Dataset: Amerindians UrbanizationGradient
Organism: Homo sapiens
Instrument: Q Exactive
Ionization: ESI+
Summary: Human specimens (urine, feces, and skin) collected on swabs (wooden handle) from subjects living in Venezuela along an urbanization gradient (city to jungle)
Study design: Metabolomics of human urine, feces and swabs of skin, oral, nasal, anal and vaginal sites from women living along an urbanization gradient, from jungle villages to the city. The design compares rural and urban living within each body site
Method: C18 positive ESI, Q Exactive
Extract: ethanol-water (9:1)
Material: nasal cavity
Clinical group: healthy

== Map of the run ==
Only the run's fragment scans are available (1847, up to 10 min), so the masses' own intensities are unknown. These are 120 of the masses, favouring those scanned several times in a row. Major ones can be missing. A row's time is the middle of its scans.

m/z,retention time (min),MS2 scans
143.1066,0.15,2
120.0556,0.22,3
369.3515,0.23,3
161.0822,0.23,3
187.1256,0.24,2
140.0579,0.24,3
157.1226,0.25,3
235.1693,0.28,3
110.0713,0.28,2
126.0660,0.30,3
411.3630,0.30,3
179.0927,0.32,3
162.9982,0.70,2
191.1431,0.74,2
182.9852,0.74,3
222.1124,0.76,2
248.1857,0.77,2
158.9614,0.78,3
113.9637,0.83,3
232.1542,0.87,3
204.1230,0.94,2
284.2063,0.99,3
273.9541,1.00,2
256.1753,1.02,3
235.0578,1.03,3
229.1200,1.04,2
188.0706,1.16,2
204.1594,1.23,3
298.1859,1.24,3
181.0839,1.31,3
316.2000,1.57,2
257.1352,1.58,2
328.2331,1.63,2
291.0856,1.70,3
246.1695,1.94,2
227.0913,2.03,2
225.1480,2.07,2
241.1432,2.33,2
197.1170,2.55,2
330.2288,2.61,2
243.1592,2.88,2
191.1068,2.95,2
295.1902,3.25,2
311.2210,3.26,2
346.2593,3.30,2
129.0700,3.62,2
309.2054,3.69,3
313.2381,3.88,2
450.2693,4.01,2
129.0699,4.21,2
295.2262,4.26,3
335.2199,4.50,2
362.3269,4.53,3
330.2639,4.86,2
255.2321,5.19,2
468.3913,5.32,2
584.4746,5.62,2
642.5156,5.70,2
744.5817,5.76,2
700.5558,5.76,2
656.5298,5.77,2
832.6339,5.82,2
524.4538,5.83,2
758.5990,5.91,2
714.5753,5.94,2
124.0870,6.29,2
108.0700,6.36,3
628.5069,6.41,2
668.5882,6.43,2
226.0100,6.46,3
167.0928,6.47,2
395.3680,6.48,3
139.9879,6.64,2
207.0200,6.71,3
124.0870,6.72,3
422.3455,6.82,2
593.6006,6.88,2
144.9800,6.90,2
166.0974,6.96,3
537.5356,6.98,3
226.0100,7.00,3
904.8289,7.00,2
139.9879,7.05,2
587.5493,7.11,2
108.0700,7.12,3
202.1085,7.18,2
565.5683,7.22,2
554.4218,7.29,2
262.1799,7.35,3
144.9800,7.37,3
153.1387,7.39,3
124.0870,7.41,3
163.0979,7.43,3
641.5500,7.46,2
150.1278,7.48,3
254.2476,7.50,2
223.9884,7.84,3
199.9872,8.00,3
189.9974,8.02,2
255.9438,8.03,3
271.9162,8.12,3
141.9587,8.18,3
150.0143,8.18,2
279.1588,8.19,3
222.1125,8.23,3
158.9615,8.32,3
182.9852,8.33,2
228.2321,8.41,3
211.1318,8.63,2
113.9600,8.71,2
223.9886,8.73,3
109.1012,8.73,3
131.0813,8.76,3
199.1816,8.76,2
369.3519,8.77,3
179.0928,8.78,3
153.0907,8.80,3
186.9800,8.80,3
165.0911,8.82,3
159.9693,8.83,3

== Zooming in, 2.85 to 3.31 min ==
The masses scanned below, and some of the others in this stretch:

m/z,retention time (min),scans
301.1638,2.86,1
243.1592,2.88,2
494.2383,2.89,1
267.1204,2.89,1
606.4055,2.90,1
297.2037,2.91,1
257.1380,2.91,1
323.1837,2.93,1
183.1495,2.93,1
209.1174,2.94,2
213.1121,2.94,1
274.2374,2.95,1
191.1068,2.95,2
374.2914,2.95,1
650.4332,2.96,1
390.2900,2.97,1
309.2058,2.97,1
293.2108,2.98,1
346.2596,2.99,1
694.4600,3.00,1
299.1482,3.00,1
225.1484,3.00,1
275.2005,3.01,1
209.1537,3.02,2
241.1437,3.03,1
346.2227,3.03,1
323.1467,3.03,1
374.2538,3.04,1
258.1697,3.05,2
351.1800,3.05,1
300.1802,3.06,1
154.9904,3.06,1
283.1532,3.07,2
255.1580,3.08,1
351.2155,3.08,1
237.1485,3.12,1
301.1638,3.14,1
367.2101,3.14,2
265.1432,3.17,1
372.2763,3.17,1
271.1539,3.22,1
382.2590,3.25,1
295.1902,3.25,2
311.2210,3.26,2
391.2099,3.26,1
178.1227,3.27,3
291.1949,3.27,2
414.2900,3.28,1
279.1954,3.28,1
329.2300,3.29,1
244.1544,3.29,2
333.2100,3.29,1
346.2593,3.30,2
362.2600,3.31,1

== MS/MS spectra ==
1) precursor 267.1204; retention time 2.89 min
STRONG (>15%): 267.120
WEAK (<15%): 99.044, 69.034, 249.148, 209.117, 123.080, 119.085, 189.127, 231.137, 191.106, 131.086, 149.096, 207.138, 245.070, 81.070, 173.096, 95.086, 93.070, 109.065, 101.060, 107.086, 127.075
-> Likely formula C12H20O5 ([M+Na]+, ion C12H20NaO5+).
Assigned peaks: 267.120: C12H20NaO5+ precursor; 209.117: C12H17O3+; 191.106: C12H15O2+; 173.096: C12H13O+; 149.096: C10H13O+; 131.086: C10H11+; 127.075: C7H11O2+; 123.080: C8H11O+; 119.085: C9H11+; 109.065: C7H9O+; 107.086: C8H11+; 101.060: C5H9O2+; 99.044: C5H7O2+; 95.086: C7H11+; 93.070: C7H9+; 81.070: C6H9+; 69.034: C4H5O+

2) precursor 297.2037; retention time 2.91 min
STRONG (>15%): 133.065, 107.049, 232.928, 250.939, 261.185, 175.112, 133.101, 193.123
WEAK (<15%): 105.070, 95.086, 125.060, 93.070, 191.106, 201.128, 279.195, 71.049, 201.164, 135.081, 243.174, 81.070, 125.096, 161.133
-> Tentative composition C17H29O4+. A better scan would help confirm this.
Assigned peaks: 279.195: C17H27O3+ loss of H2O; 261.185: C17H25O2+ loss of 2 H2O; 243.174: C17H23O+ loss of 3 H2O; 201.164: C15H21+; 201.128: C14H17O+; 193.123: C12H17O2+; 161.133: C12H17+; 135.081: C9H11O+; 133.101: C10H13+; 133.065: C9H9O+; 125.096: C8H13O+; 125.060: C7H9O2+; 107.049: C7H7O+; 105.070: C8H9+; 95.086: C7H11+; 93.070: C7H9+; 81.070: C6H9+; 71.049: C4H7O+

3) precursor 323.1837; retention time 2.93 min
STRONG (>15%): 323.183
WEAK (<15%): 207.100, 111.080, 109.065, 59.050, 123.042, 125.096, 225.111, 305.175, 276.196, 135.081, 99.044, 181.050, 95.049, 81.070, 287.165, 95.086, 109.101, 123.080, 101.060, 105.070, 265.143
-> Ion formula C18H27O5+; adduct and structure open. A better scan would help confirm this.
Assigned peaks: 323.183: C18H27O5+ precursor; 305.175: C18H25O4+ loss of H2O; 287.165: C18H23O3+ loss of 2 H2O; 265.143: C15H21O4+ loss of C3H6O; 181.050: C9H9O4+; 135.081: C9H11O+; 125.096: C8H13O+; 123.080: C8H11O+; 111.080: C7H11O+; 109.101: C8H13+; 109.065: C7H9O+; 105.070: C8H9+; 101.060: C5H9O2+; 99.044: C5H7O2+; 95.086: C7H11+; 95.049: C6H7O+; 81.070: C6H9+; 59.050: C3H7O+

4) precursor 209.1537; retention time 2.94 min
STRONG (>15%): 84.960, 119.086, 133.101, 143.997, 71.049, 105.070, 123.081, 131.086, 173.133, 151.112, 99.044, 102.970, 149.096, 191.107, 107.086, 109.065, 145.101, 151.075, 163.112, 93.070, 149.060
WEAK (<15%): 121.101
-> Likely formula C13H20O2 ([M+H]+, ion C13H21O2+).
Assigned peaks: 173.133: C13H17+ loss of 2 H2O; 163.112: C11H15O+ loss of C2H6O; 151.112: C10H15O+ loss of C3H6O; 151.075: C9H11O2+ loss of C4H10; 149.096: C10H13O+ loss of C3H8O; 145.101: C11H13+; 133.101: C10H13+ loss of C3H8O2; 131.086: C10H11+; 123.081: C8H11O+ loss of C5H10O; 121.101: C9H13+ loss of C4H8O2; 119.086: C9H11+ loss of C4H10O2; 109.065: C7H9O+; 107.086: C8H11+; 105.070: C8H9+; 99.044: C5H7O2+; 93.070: C7H9+; 71.049: C4H7O+
Ranked candidates for C13H20O2 [M+H]+: 0.10 CC(=O)C=CC12OC1(C)CCCC2(C)C; 0.06 CC(=O)C=CC1C(C)=CC(O)CC1(C)C; 0.84 something else

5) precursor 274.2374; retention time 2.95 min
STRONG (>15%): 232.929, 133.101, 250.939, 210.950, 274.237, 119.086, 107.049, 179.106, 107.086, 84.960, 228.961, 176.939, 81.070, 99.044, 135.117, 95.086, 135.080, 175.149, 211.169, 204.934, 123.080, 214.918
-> Tentative composition C15H32NO3+. This ion alone may not settle the call.
Assigned peaks: 274.237: C15H32NO3+ precursor; 211.169: C13H23O2+; 175.149: C13H19+; 135.117: C10H15+; 135.080: C9H11O+; 133.101: C10H13+; 123.080: C8H11O+; 119.086: C9H11+; 107.086: C8H11+; 107.049: C7H7O+; 99.044: C5H7O2+; 95.086: C7H11+; 81.070: C6H9+

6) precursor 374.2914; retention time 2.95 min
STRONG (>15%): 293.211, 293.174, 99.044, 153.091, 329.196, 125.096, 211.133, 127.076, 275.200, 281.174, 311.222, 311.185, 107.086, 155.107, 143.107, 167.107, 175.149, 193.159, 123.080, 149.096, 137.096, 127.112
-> Tentative composition C20H40NO5+. This spectrum alone may not be enough to confirm it.
Assigned peaks: 311.222: C18H31O4+; 293.211: C18H29O3+; 275.200: C18H27O2+; 193.159: C13H21O+; 175.149: C13H19+; 167.107: C10H15O2+; 155.107: C9H15O2+; 153.091: C9H13O2+; 149.096: C10H13O+; 143.107: C8H15O2+; 137.096: C9H13O+; 127.112: C8H15O+; 127.076: C7H11O2+; 125.096: C8H13O+; 123.080: C8H11O+; 107.086: C8H11+; 99.044: C5H7O2+

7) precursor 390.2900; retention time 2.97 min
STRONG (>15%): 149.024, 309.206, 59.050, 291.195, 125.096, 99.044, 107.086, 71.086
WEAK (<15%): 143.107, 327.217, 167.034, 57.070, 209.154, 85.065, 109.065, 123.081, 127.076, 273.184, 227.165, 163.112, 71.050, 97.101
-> By mass alone: 109.065 C7H9O+, 107.086 C8H11+, 97.101 C7H13+, 71.086 C5H11+, 71.050 C4H7O+, 59.050 C3H7O+, 57.070 C4H9+. Formula: undetermined. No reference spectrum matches.

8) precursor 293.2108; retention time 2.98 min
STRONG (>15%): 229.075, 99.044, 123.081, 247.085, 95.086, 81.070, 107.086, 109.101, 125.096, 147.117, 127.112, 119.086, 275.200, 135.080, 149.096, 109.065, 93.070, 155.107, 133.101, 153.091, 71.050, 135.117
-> Ion formula C18H29O3+; adduct and structure open.
Assigned peaks: 275.200: C18H27O2+ loss of H2O; 155.107: C9H15O2+; 153.091: C9H13O2+; 149.096: C10H13O+; 147.117: C11H15+; 135.117: C10H15+; 135.080: C9H11O+; 133.101: C10H13+; 127.112: C8H15O+; 125.096: C8H13O+; 123.081: C8H11O+; 119.086: C9H11+; 109.101: C8H13+; 109.065: C7H9O+; 107.086: C8H11+; 99.044: C5H7O2+; 95.086: C7H11+; 93.070: C7H9+; 81.070: C6H9+; 71.050: C4H7O+

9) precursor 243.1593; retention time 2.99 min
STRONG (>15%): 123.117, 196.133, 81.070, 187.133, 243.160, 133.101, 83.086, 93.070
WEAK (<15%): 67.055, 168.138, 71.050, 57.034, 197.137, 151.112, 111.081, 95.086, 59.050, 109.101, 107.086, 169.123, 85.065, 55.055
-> Likely formula C13H22O4 ([M+H]+, ion C13H23O4+).
Assigned peaks: 243.160: C13H23O4+ precursor; 187.133: C10H19O3+ loss of C3H4O; 169.123: C10H17O2+ loss of C3H6O2; 151.112: C10H15O+ loss of C3H8O3; 133.101: C10H13+; 123.117: C9H15+; 111.081: C7H11O+; 109.101: C8H13+; 107.086: C8H11+; 95.086: C7H11+; 93.070: C7H9+; 85.065: C5H9O+; 83.086: C6H11+; 81.070: C6H9+; 71.050: C4H7O+; 67.055: C5H7+; 59.050: C3H7O+; 57.034: C3H5O+; 55.055: C4H7+

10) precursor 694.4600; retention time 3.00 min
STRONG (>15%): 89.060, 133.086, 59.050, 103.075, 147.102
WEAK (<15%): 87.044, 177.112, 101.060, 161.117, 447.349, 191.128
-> Likely formula C31H64O15 ([M+NH4]+, ion C31H68NO15+). Class: Organooxygen compounds.
Assigned peaks: 191.128: C9H19O4+; 177.112: C8H17O4+; 161.117: C8H17O3+; 147.102: C7H15O3+; 133.086: C6H13O3+; 103.075: C5H11O2+; 101.060: C5H9O2+; 89.060: C4H9O2+; 87.044: C4H7O2+; 59.050: C3H7O+

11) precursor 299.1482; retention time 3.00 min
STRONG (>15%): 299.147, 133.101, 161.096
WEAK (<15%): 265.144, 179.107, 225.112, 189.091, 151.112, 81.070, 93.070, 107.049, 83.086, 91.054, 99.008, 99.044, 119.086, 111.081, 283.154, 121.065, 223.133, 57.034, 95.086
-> Losses from the precursor: C6H12O6 to 119.086. Ranked ion formulas (unconfirmed): C15H23O6+ 0.69. The first would be C15H22O6 as [M+H]+. Assuming C15H23O6+: peaks explained: 225.112 C12H17O4+, 223.133 C13H19O3+, 189.091 C12H13O2+, 179.107 C11H15O2+, 161.096 C11H13O+, 151.112 C10H15O+, 133.101 C10H13+, 121.065 C8H9O+, 119.086 C9H11+, 111.081 C7H11O+, 107.049 C7H7O+, 99.044 C5H7O2+, 99.008 C4H3O3+, 95.086 C7H11+, 93.070 C7H9+, 91.054 C7H7+, 83.086 C6H11+, 81.070 C6H9+, 57.034 C3H5O+. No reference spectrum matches.

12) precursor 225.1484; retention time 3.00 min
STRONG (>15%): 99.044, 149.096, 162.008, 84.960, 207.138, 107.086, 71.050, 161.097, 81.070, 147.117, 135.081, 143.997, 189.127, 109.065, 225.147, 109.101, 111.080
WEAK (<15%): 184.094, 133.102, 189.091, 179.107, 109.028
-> Likely formula C13H20O3 ([M+H]+, ion C13H21O3+).
Assigned peaks: 225.147: C13H21O3+ precursor; 207.138: C13H19O2+ loss of H2O; 189.127: C13H17O+ loss of 2 H2O; 179.107: C11H15O2+ loss of C2H6O; 161.097: C11H13O+; 149.096: C10H13O+ loss of C3H8O2; 147.117: C11H15+ loss of C2H6O3; 135.081: C9H11O+ loss of C4H10O2; 133.102: C10H13+ loss of C3H8O3; 111.080: C7H11O+; 109.101: C8H13+; 109.065: C7H9O+; 109.028: C6H5O2+; 107.086: C8H11+; 99.044: C5H7O2+; 81.070: C6H9+; 71.050: C4H7O+

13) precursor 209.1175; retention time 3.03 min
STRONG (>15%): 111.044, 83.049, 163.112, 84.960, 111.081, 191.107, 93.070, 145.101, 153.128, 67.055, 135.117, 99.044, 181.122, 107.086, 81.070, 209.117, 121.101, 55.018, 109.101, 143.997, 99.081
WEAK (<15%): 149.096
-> Comes out with scan 1, and together they fit one molecule, C12H20O5, as [M+Na]+ there and [M+H-2H2O]+ here. That would make the ion C12H17O3+.
Assigned peaks: 209.117: C12H17O3+ precursor; 191.107: C12H15O2+ loss of H2O; 181.122: C11H17O2+ loss of CO; 163.112: C11H15O+ loss of CH2O2; 153.128: C10H17O+ loss of C2O2; 149.096: C10H13O+ loss of C2H4O2; 145.101: C11H13+ loss of CH2O2 + H2O; 135.117: C10H15+ loss of C2H2O3; 121.101: C9H13+ loss of C3H4O3; 111.081: C7H11O+ loss of C5H6O2; 111.044: C6H7O2+ loss of C6H10O; 109.101: C8H13+; 107.086: C8H11+; 99.081: C6H11O+; 99.044: C5H7O2+; 93.070: C7H9+; 83.049: C5H7O+; 81.070: C6H9+; 67.055: C5H7+; 55.018: C3H3O+

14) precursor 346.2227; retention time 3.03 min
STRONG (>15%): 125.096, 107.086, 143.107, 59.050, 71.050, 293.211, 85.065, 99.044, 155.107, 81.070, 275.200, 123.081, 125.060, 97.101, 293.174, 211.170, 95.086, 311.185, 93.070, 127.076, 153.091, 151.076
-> Likely formula C17H28O6 ([M+NH4]+, ion C17H32NO6+).
Assigned peaks: 311.185: C17H27O5+ loss of H2O + NH3; 293.174: C17H25O4+ loss of 2 H2O + NH3; 211.170: C13H23O2+; 155.107: C9H15O2+; 153.091: C9H13O2+; 151.076: C9H11O2+; 143.107: C8H15O2+; 127.076: C7H11O2+; 125.096: C8H13O+; 125.060: C7H9O2+; 123.081: C8H11O+; 107.086: C8H11+; 99.044: C5H7O2+; 97.101: C7H13+; 95.086: C7H11+; 93.070: C7H9+; 85.065: C5H9O+; 81.070: C6H9+; 71.050: C4H7O+; 59.050: C3H7O+

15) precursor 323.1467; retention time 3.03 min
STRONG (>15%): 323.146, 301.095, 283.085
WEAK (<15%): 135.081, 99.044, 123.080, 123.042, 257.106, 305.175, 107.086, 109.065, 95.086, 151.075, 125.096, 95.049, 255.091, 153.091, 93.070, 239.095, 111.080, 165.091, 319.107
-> Tentative composition C15H24NaO6+. This ion alone may not settle the call.

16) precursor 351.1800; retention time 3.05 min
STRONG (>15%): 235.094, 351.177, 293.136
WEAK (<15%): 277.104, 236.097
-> Appears at about the same time as scan 14, and together they fit one molecule, C17H28O6, as [M+NH4]+ there and [M+Na]+ here. That would make the ion C17H28NaO6+.
Assigned peaks: 351.177: C17H28NaO6+ precursor; 293.136: C14H22NaO5+ loss of C3H6O; 277.104: C13H18NaO5+ loss of C4H10O; 235.094: C11H16NaO4+

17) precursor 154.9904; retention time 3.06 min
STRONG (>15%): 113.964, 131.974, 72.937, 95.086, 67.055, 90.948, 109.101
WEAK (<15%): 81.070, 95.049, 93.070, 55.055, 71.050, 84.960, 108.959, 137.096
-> Reads as iron adduct ion (FeC4H7N2O+).

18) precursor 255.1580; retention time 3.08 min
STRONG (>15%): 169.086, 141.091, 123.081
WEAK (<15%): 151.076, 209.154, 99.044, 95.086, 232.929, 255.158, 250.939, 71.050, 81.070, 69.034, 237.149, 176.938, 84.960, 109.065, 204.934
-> Likely formula C14H22O4 ([M+H]+, ion C14H23O4+).
Assigned peaks: 255.158: C14H23O4+ precursor; 237.149: C14H21O3+ loss of H2O; 209.154: C13H21O2+ loss of CH2O2; 169.086: C9H13O3+ loss of C5H10O; 151.076: C9H11O2+; 141.091: C8H13O2+; 123.081: C8H11O+; 109.065: C7H9O+; 99.044: C5H7O2+; 95.086: C7H11+; 81.070: C6H9+; 71.050: C4H7O+; 69.034: C4H5O+

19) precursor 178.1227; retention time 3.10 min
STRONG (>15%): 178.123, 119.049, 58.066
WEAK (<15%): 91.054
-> Ion formula C11H16NO+; adduct and structure open. Class: Benzene and substituted derivatives.
Assigned peaks: 178.123: C11H16NO+ precursor; 119.049: C8H7O+ loss of C3H9N; 91.054: C7H7+ loss of C4H9NO; 58.066: C3H8N+
Ranked candidates for C11H16NO [M]+: 0.31 (3-formylphenyl)methyl-trimethylazanium, C[N+](C)(C)Cc1cccc(C=O)c1; 0.27 (2-formylphenyl)methyl-trimethylazanium, C[N+](C)(C)Cc1ccccc1C=O; 0.16 trimethyl(phenacyl)azanium, C[N+](C)(C)CC(=O)c1ccccc1; 0.04 (4-formylphenyl)methyl-trimethylazanium, C[N+](C)(C)Cc1ccc(C=O)cc1; 0.22 something else

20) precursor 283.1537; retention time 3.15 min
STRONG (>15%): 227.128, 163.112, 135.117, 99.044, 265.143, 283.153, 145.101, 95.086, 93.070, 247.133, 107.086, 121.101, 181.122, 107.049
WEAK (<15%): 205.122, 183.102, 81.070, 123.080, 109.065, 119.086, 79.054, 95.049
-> Ion formula C15H23O5+; adduct and structure open.
Assigned peaks: 283.153: C15H23O5+ precursor; 265.143: C15H21O4+ loss of H2O; 247.133: C15H19O3+ loss of 2 H2O; 227.128: C12H19O4+ loss of C3H4O; 205.122: C13H17O2+ loss of C2H6O3; 183.102: C10H15O3+; 181.122: C11H17O2+; 163.112: C11H15O+; 145.101: C11H13+; 135.117: C10H15+; 123.080: C8H11O+; 121.101: C9H13+; 119.086: C9H11+; 109.065: C7H9O+; 107.086: C8H11+; 107.049: C7H7O+; 99.044: C5H7O2+; 95.086: C7H11+; 95.049: C6H7O+; 93.070: C7H9+; 81.070: C6H9+; 79.054: C6H7+

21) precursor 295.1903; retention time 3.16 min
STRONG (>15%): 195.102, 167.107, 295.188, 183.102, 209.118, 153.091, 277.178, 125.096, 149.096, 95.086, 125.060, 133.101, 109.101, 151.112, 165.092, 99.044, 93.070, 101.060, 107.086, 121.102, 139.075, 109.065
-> Ion formula C17H27O4+; adduct and structure open.
Assigned peaks: 295.188: C17H27O4+ precursor; 209.118: C12H17O3+ loss of C5H10O; 195.102: C11H15O3+; 183.102: C10H15O3+; 167.107: C10H15O2+; 165.092: C10H13O2+; 153.091: C9H13O2+; 151.112: C10H15O+; 149.096: C10H13O+; 139.075: C8H11O2+; 133.101: C10H13+; 125.096: C8H13O+; 125.060: C7H9O2+; 121.102: C9H13+; 109.101: C8H13+; 109.065: C7H9O+; 107.086: C8H11+; 101.060: C5H9O2+; 99.044: C5H7O2+; 95.086: C7H11+; 93.070: C7H9+

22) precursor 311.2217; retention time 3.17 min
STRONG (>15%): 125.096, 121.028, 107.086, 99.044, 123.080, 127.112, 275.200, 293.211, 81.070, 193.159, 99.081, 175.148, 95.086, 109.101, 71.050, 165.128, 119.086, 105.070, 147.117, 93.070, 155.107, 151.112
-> Ion formula C18H31O4+; adduct and structure open.
Assigned peaks: 293.211: C18H29O3+ loss of H2O; 275.200: C18H27O2+ loss of 2 H2O; 193.159: C13H21O+; 175.148: C13H19+; 165.128: C11H17O+; 155.107: C9H15O2+; 151.112: C10H15O+; 147.117: C11H15+; 127.112: C8H15O+; 125.096: C8H13O+; 123.080: C8H11O+; 121.028: C7H5O2+; 119.086: C9H11+; 109.101: C8H13+; 107.086: C8H11+; 105.070: C8H9+; 99.081: C6H11O+; 99.044: C5H7O2+; 95.086: C7H11+; 93.070: C7H9+; 81.070: C6H9+; 71.050: C4H7O+

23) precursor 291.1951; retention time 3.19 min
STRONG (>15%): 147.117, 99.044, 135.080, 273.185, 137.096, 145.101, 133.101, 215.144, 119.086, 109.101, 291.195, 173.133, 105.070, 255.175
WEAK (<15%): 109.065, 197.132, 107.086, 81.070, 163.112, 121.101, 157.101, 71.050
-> Ion formula C18H27O3+; adduct and structure open.
Assigned peaks: 291.195: C18H27O3+ precursor; 273.185: C18H25O2+ loss of H2O; 255.175: C18H23O+ loss of 2 H2O; 215.144: C15H19O+ loss of C3H8O2; 197.132: C15H17+; 173.133: C13H17+; 163.112: C11H15O+; 157.101: C12H13+; 147.117: C11H15+; 145.101: C11H13+; 137.096: C9H13O+; 135.080: C9H11O+; 133.101: C10H13+; 121.101: C9H13+; 119.086: C9H11+; 109.101: C8H13+; 109.065: C7H9O+; 107.086: C8H11+; 105.070: C8H9+; 99.044: C5H7O2+; 81.070: C6H9+; 71.050: C4H7O+

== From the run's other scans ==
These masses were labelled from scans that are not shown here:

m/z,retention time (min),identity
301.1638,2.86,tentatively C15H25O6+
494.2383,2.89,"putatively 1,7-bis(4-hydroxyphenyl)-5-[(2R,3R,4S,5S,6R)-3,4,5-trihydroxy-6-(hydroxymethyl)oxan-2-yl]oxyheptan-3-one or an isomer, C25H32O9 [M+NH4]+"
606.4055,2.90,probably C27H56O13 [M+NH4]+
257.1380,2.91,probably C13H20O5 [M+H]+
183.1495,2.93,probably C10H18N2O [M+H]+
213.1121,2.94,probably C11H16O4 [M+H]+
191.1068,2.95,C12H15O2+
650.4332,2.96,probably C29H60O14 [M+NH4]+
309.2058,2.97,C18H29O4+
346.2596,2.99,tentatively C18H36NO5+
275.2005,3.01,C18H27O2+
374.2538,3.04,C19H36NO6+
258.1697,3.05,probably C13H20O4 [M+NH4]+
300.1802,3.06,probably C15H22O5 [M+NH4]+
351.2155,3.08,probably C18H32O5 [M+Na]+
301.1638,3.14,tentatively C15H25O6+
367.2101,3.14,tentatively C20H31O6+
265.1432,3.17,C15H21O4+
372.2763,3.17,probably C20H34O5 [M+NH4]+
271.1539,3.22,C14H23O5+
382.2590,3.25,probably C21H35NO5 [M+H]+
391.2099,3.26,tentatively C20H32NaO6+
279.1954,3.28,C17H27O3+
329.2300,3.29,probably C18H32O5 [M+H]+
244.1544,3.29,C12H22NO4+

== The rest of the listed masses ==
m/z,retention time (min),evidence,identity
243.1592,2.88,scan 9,probably C13H22O4 [M+H]+
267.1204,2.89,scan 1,probably C12H20O5 [M+Na]+
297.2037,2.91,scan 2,tentatively C17H29O4+
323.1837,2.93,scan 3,probably C18H27O5+
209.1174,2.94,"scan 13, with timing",probably [M+H-2H2O]+ of the molecule that gives 267.1204 (C12H20O5)
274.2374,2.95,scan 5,tentatively C15H32NO3+
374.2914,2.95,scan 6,tentatively C20H40NO5+
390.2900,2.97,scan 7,not assigned
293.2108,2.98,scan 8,C18H29O3+
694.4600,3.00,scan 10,probably C31H64O15 [M+NH4]+
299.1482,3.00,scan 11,not assigned
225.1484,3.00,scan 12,probably C13H20O3 [M+H]+
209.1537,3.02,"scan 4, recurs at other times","probably C13H20O2 [M+H]+ (perhaps background, or a peak's tail)"
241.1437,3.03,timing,probably [M+H]+ of the molecule that gives 258.1697 (C13H20O4)
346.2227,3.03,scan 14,probably C17H28O6 [M+NH4]+
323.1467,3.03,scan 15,tentatively C15H24NaO6+
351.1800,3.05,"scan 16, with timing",probably [M+Na]+ of the molecule that gives 346.2227 (C17H28O6)
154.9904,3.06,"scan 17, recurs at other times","probably an iron adduct ion (perhaps background, or a peak's tail)"
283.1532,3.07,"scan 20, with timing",probably [M+H]+ of the molecule that gives 300.1802 (C15H22O5)
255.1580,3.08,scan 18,probably C14H22O4 [M+H]+
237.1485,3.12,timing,probably [M+H-H2O]+ of the molecule that gives 255.1580 (C14H22O4)
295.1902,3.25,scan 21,C17H27O4+
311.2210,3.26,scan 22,C18H31O4+
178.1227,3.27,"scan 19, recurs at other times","C11H16NO+ (perhaps background, or a peak's tail)"
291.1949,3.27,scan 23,C18H27O3+
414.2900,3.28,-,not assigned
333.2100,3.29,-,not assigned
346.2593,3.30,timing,probably [M+NH4]+ of the molecule that gives 329.2300 (C18H32O5)
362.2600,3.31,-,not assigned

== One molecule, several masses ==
- At 2.89 min, 2 masses probably come from one molecule, C12H20O5: 267.1204 [M+Na]+ and 209.1174 [M+H-2H2O]+.
- At 3.03 min, 2 masses probably come from one molecule, C17H28O6: 346.2227 [M+NH4]+ and 351.1800 [M+Na]+.
- At 3.05 min, 2 masses probably come from one molecule, C13H20O4: 258.1697 [M+NH4]+ and 241.1437 [M+H]+.
- At 3.06 min, 2 masses probably come from one molecule, C15H22O5: 300.1802 [M+NH4]+ and 283.1532 [M+H]+.
- At 3.08 min, 2 masses probably come from one molecule, C14H22O4: 255.1580 [M+H]+ and 237.1485 [M+H-H2O]+.
- At 3.29 min, 2 masses probably come from one molecule, C18H32O5: 329.2300 [M+H]+ and 346.2593 [M+NH4]+.